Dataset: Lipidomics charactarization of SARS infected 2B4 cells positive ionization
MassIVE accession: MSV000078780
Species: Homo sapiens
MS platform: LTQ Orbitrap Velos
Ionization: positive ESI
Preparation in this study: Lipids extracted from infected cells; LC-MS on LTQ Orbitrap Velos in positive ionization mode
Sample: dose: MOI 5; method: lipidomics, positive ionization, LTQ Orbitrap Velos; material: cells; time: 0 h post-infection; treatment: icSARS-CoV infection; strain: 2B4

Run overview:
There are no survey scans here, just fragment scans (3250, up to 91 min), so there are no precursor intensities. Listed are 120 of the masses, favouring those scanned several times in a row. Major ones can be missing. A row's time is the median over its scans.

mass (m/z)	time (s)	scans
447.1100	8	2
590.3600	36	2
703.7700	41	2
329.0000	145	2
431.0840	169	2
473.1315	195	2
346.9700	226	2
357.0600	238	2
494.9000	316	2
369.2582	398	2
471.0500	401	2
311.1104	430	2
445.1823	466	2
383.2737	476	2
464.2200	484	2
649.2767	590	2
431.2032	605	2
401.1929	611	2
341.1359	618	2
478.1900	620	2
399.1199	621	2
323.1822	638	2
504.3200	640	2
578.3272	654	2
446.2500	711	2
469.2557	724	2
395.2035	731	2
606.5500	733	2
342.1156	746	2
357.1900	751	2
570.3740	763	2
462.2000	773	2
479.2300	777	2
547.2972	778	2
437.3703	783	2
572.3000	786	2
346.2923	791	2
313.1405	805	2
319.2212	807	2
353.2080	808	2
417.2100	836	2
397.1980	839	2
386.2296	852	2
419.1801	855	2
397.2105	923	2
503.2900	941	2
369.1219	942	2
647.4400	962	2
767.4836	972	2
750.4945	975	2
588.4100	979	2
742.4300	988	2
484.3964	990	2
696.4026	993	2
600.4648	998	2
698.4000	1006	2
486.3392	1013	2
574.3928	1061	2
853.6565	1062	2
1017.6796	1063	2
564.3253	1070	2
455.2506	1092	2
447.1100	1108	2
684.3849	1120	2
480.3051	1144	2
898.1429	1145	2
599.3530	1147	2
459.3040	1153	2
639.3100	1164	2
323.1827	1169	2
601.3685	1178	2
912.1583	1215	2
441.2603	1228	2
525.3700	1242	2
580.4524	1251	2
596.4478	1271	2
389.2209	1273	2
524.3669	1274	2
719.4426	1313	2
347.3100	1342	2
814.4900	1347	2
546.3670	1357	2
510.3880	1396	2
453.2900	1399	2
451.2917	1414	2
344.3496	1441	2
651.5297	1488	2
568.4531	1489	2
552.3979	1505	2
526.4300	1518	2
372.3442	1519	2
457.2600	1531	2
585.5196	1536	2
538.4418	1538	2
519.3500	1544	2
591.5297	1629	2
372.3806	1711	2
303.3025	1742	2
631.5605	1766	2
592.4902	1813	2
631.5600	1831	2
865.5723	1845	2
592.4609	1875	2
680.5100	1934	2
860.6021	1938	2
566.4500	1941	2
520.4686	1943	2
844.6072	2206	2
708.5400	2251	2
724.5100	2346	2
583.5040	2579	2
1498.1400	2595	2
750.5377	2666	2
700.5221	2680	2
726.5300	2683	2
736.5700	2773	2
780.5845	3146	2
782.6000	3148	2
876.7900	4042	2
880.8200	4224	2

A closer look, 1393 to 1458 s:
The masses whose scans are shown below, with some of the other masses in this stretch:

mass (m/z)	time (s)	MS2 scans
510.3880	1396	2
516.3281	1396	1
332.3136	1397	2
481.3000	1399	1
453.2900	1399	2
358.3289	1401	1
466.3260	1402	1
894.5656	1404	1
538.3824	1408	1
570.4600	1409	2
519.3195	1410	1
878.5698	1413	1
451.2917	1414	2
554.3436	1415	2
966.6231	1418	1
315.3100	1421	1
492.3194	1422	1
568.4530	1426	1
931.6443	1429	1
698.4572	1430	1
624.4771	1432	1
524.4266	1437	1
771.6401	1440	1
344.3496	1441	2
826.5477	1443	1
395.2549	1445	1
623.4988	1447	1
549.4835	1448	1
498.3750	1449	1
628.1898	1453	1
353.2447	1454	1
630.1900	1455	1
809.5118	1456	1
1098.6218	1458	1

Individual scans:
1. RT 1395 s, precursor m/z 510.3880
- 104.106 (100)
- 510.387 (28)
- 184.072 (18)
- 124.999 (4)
Likely the lipid LPC O-18:0 (C26H56NO6P, [M+H]+).
Assigned peaks:
104.106: C5H14NO+
184.072: C5H15NO4P+
510.387: C26H57NO6P+ precursor

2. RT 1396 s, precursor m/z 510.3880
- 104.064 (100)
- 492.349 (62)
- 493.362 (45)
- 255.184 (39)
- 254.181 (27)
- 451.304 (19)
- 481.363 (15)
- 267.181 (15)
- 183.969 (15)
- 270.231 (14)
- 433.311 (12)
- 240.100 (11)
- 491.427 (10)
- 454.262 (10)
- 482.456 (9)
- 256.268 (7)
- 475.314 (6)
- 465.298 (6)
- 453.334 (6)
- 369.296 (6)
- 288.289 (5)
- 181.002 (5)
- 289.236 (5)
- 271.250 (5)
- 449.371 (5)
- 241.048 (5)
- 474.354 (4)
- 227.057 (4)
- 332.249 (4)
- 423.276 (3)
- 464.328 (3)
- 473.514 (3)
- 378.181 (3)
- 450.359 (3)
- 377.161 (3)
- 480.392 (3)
Best ion formula, uncertain: C26H57NO6P+. A better scan would help confirm this.

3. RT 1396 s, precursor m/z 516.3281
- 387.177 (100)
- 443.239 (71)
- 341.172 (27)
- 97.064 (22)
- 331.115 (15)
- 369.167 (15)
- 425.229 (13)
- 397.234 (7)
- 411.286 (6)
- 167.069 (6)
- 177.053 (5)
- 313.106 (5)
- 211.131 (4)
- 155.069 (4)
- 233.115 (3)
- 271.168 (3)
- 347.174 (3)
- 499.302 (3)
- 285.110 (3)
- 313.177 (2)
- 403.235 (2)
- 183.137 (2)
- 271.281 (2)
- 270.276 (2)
C30H46NO6+; most likely C30H42O6 as [M+NH4]+. No structure assigned.
Assigned peaks:
97.064: C6H9O+
167.069: C9H11O3+
177.053: C10H9O3+
211.131: C12H19O3+
331.115: C18H19O6+
341.172: C21H25O4+
387.177: C22H27O6+
397.234: C25H33O4+
411.286: C27H39O3+
443.239: C26H35O6+ (loss of C4H11N)

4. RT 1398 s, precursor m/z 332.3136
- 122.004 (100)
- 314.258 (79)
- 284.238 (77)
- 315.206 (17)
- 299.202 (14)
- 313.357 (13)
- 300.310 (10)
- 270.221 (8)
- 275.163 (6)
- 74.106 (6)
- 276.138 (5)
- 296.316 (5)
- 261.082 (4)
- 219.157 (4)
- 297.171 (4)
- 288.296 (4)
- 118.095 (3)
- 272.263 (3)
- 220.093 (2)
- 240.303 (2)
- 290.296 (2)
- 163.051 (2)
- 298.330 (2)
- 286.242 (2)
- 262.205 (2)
Best ion formula, uncertain: C19H42NO3+. A better scan would help confirm this.

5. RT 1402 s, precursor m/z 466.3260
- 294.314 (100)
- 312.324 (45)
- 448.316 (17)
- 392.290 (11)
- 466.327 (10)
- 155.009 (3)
C23H49NO6P+; most likely C23H48NO6P as [M+H]+. No structure assigned.
Assigned peaks:
294.314: C20H40N+
312.324: C20H42NO+
392.290: C20H43NO4P+ (loss of C3H6O2)
448.316: C23H47NO5P+ (loss of H2O)
466.327: C23H49NO6P+ precursor

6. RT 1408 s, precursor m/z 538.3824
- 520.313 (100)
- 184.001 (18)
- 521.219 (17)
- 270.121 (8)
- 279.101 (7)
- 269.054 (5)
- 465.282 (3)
Best ion formula, uncertain: C27H57NO7P+. Some main peaks are unassigned, so the spectrum may be mixed.

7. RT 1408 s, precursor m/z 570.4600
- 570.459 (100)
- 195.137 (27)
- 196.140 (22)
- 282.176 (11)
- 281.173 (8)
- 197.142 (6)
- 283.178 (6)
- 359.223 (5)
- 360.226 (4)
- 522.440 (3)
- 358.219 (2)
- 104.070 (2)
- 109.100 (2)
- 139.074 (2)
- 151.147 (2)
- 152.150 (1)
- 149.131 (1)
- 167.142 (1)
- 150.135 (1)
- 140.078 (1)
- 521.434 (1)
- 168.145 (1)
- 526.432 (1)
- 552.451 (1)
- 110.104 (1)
Small ions: 151.147 C11H19+, 109.100 C8H13+, 104.070 C4H10NO2+. No formula scored well. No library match.

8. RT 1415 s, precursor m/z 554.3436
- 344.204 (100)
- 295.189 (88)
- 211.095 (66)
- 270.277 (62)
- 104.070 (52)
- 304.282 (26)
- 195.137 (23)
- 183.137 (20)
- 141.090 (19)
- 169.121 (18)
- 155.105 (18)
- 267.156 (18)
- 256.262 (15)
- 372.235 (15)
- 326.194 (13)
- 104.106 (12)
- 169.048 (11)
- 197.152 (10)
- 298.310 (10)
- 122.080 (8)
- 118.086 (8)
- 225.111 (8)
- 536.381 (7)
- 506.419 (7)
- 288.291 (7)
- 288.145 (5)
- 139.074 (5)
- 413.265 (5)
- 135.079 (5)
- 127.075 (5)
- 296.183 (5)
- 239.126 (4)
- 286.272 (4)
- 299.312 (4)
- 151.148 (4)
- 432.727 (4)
Candidate ion formulas, none certain: C33H48NO6+, score 0.71. Under C33H48NO6+: assigned ions: 413.265 C26H37O4+, 372.235 C19H34NO6+, 344.204 C17H30NO6+, 326.194 C17H28NO5+, 304.282 C17H38NO3+, 298.310 C19H40NO+, 296.183 C16H26NO4+, 295.189 C17H27O4+, 286.272 C17H36NO2+, 270.277 C17H36NO+, 267.156 C15H23O4+, 256.262 C16H34NO+, 239.126 C13H19O4+, 225.111 C12H17O4+, 211.095 C11H15O4+, 197.152 C12H21O2+, 195.137 C12H19O2+, 183.137 C11H19O2+, 169.121 C10H17O2+, 169.048 C8H9O4+, 155.105 C9H15O2+, 151.148 C11H19+, 141.090 C8H13O2+, 139.074 C8H11O2+, 135.079 C9H11O+, 127.075 C7H11O2+, 122.080 C4H12NO3+, 118.086 C5H12NO2+, 104.106 C5H14NO+, 104.070 C4H10NO2+. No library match.

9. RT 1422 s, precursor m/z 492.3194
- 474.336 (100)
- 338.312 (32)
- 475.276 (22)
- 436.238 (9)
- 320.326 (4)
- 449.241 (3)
Best ion formula, uncertain: C28H47NO4P+. This ion alone may not settle the call. Some main peaks are unassigned, so the spectrum may be mixed.

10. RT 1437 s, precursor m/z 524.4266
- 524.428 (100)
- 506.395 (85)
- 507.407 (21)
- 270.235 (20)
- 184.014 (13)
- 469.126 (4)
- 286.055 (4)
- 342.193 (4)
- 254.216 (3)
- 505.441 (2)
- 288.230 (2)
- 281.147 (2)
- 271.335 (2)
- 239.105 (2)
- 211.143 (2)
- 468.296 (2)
Best ion formula, uncertain: C31H58NO5+. A better scan would help confirm this.
Assigned peaks:
506.395: C31H54O5+•
524.428: C31H58NO5+ precursor

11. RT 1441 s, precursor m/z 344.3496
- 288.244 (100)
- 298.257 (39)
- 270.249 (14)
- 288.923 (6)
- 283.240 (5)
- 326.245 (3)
Best ion formula, uncertain: C21H46NO2+. A better scan would help confirm this. Some main peaks are unassigned, so the spectrum may be mixed.

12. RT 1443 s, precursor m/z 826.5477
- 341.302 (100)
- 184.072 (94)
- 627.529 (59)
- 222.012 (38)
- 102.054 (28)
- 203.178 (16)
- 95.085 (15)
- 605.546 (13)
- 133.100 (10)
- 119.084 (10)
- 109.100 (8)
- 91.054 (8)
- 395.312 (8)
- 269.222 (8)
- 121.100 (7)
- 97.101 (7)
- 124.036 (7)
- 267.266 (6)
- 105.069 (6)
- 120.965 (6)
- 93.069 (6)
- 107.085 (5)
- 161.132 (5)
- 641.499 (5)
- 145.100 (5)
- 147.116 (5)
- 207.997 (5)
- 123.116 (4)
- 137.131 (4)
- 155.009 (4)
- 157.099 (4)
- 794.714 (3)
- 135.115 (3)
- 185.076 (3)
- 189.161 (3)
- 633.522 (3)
Small ions: 133.100 C10H13+, 121.100 C9H13+, 119.084 C9H11+, 109.100 C8H13+, 107.085 C8H11+, 105.069 C8H9+, 102.054 C4H8NO2+, 97.101 C7H13+, 95.085 C7H11+, 93.069 C7H9+, 91.054 C7H7+. No formula scored well. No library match.

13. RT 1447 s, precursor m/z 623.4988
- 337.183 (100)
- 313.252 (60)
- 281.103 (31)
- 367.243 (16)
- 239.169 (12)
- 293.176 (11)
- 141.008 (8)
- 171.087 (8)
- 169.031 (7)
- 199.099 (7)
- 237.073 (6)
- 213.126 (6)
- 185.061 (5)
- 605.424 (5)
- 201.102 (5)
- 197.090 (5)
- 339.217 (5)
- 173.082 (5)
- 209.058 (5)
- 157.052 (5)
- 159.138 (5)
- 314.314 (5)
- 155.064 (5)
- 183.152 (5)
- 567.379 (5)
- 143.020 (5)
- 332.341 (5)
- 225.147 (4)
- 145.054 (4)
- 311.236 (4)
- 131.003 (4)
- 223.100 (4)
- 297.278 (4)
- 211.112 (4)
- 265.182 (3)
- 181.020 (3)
The ion is C41H67O4+. A better scan would help confirm this.

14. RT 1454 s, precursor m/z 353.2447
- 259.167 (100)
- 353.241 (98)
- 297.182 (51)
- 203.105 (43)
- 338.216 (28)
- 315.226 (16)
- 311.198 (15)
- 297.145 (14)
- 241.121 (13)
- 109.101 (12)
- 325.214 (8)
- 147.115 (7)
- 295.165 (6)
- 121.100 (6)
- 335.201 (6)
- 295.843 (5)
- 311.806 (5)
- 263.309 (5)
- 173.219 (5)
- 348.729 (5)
Losses from the precursor: C3H6 to 311.198, C4H8 to 297.182. Candidate ion formulas, none certain: C24H33O2+, score 0.77. Under C24H33O2+: fragment formulas: 325.214 C22H29O2+, 311.198 C21H27O2+, 297.182 C20H25O2+, 259.167 C17H23O2+, 241.121 C16H17O2+, 203.105 C13H15O2+, 147.115 C11H15+, 121.100 C9H13+, 109.101 C8H13+. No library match.

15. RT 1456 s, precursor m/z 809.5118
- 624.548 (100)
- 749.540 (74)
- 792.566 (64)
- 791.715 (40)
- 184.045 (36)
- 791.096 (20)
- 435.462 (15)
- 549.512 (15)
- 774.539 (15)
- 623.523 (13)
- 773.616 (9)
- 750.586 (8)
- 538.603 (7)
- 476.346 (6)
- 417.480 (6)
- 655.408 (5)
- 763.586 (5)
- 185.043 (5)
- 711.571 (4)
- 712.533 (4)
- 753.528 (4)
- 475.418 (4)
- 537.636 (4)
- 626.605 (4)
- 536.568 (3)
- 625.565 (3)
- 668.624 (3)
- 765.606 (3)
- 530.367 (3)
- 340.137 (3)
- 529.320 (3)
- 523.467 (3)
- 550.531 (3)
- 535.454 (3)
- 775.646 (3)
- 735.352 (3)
Best ion formula, uncertain: C41H78O13P+. A better scan would help confirm this.

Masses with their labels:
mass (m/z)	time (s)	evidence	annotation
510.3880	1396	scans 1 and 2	likely LPC O-18:0, C26H56NO6P [M+H]+
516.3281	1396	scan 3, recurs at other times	probably C30H42O6 [M+NH4]+ (perhaps background, or a peak's tail)
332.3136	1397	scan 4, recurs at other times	tentatively C19H42NO3+ (perhaps background, or a peak's tail)
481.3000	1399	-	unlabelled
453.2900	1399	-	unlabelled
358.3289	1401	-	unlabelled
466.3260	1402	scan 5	probably C23H48NO6P [M+H]+
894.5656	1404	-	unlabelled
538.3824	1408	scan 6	tentatively C27H57NO7P+ (the spectrum may be mixed)
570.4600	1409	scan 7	unlabelled
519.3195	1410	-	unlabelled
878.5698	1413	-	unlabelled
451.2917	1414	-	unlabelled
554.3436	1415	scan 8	unlabelled
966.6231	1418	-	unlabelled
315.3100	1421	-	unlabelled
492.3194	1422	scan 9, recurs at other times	tentatively C28H47NO4P+ (the spectrum may be mixed) (perhaps background, or a peak's tail)
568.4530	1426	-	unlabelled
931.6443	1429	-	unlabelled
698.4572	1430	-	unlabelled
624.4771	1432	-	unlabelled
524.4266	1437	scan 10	tentatively C31H58NO5+
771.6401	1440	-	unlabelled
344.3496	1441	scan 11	tentatively C21H46NO2+ (the spectrum may be mixed)
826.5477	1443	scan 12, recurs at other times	unlabelled (perhaps background, or a peak's tail)
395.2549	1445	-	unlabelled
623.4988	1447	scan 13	probably C41H67O4+
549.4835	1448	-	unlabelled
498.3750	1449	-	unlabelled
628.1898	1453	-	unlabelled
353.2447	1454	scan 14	unlabelled
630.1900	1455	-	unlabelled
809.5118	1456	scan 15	tentatively C41H78O13P+
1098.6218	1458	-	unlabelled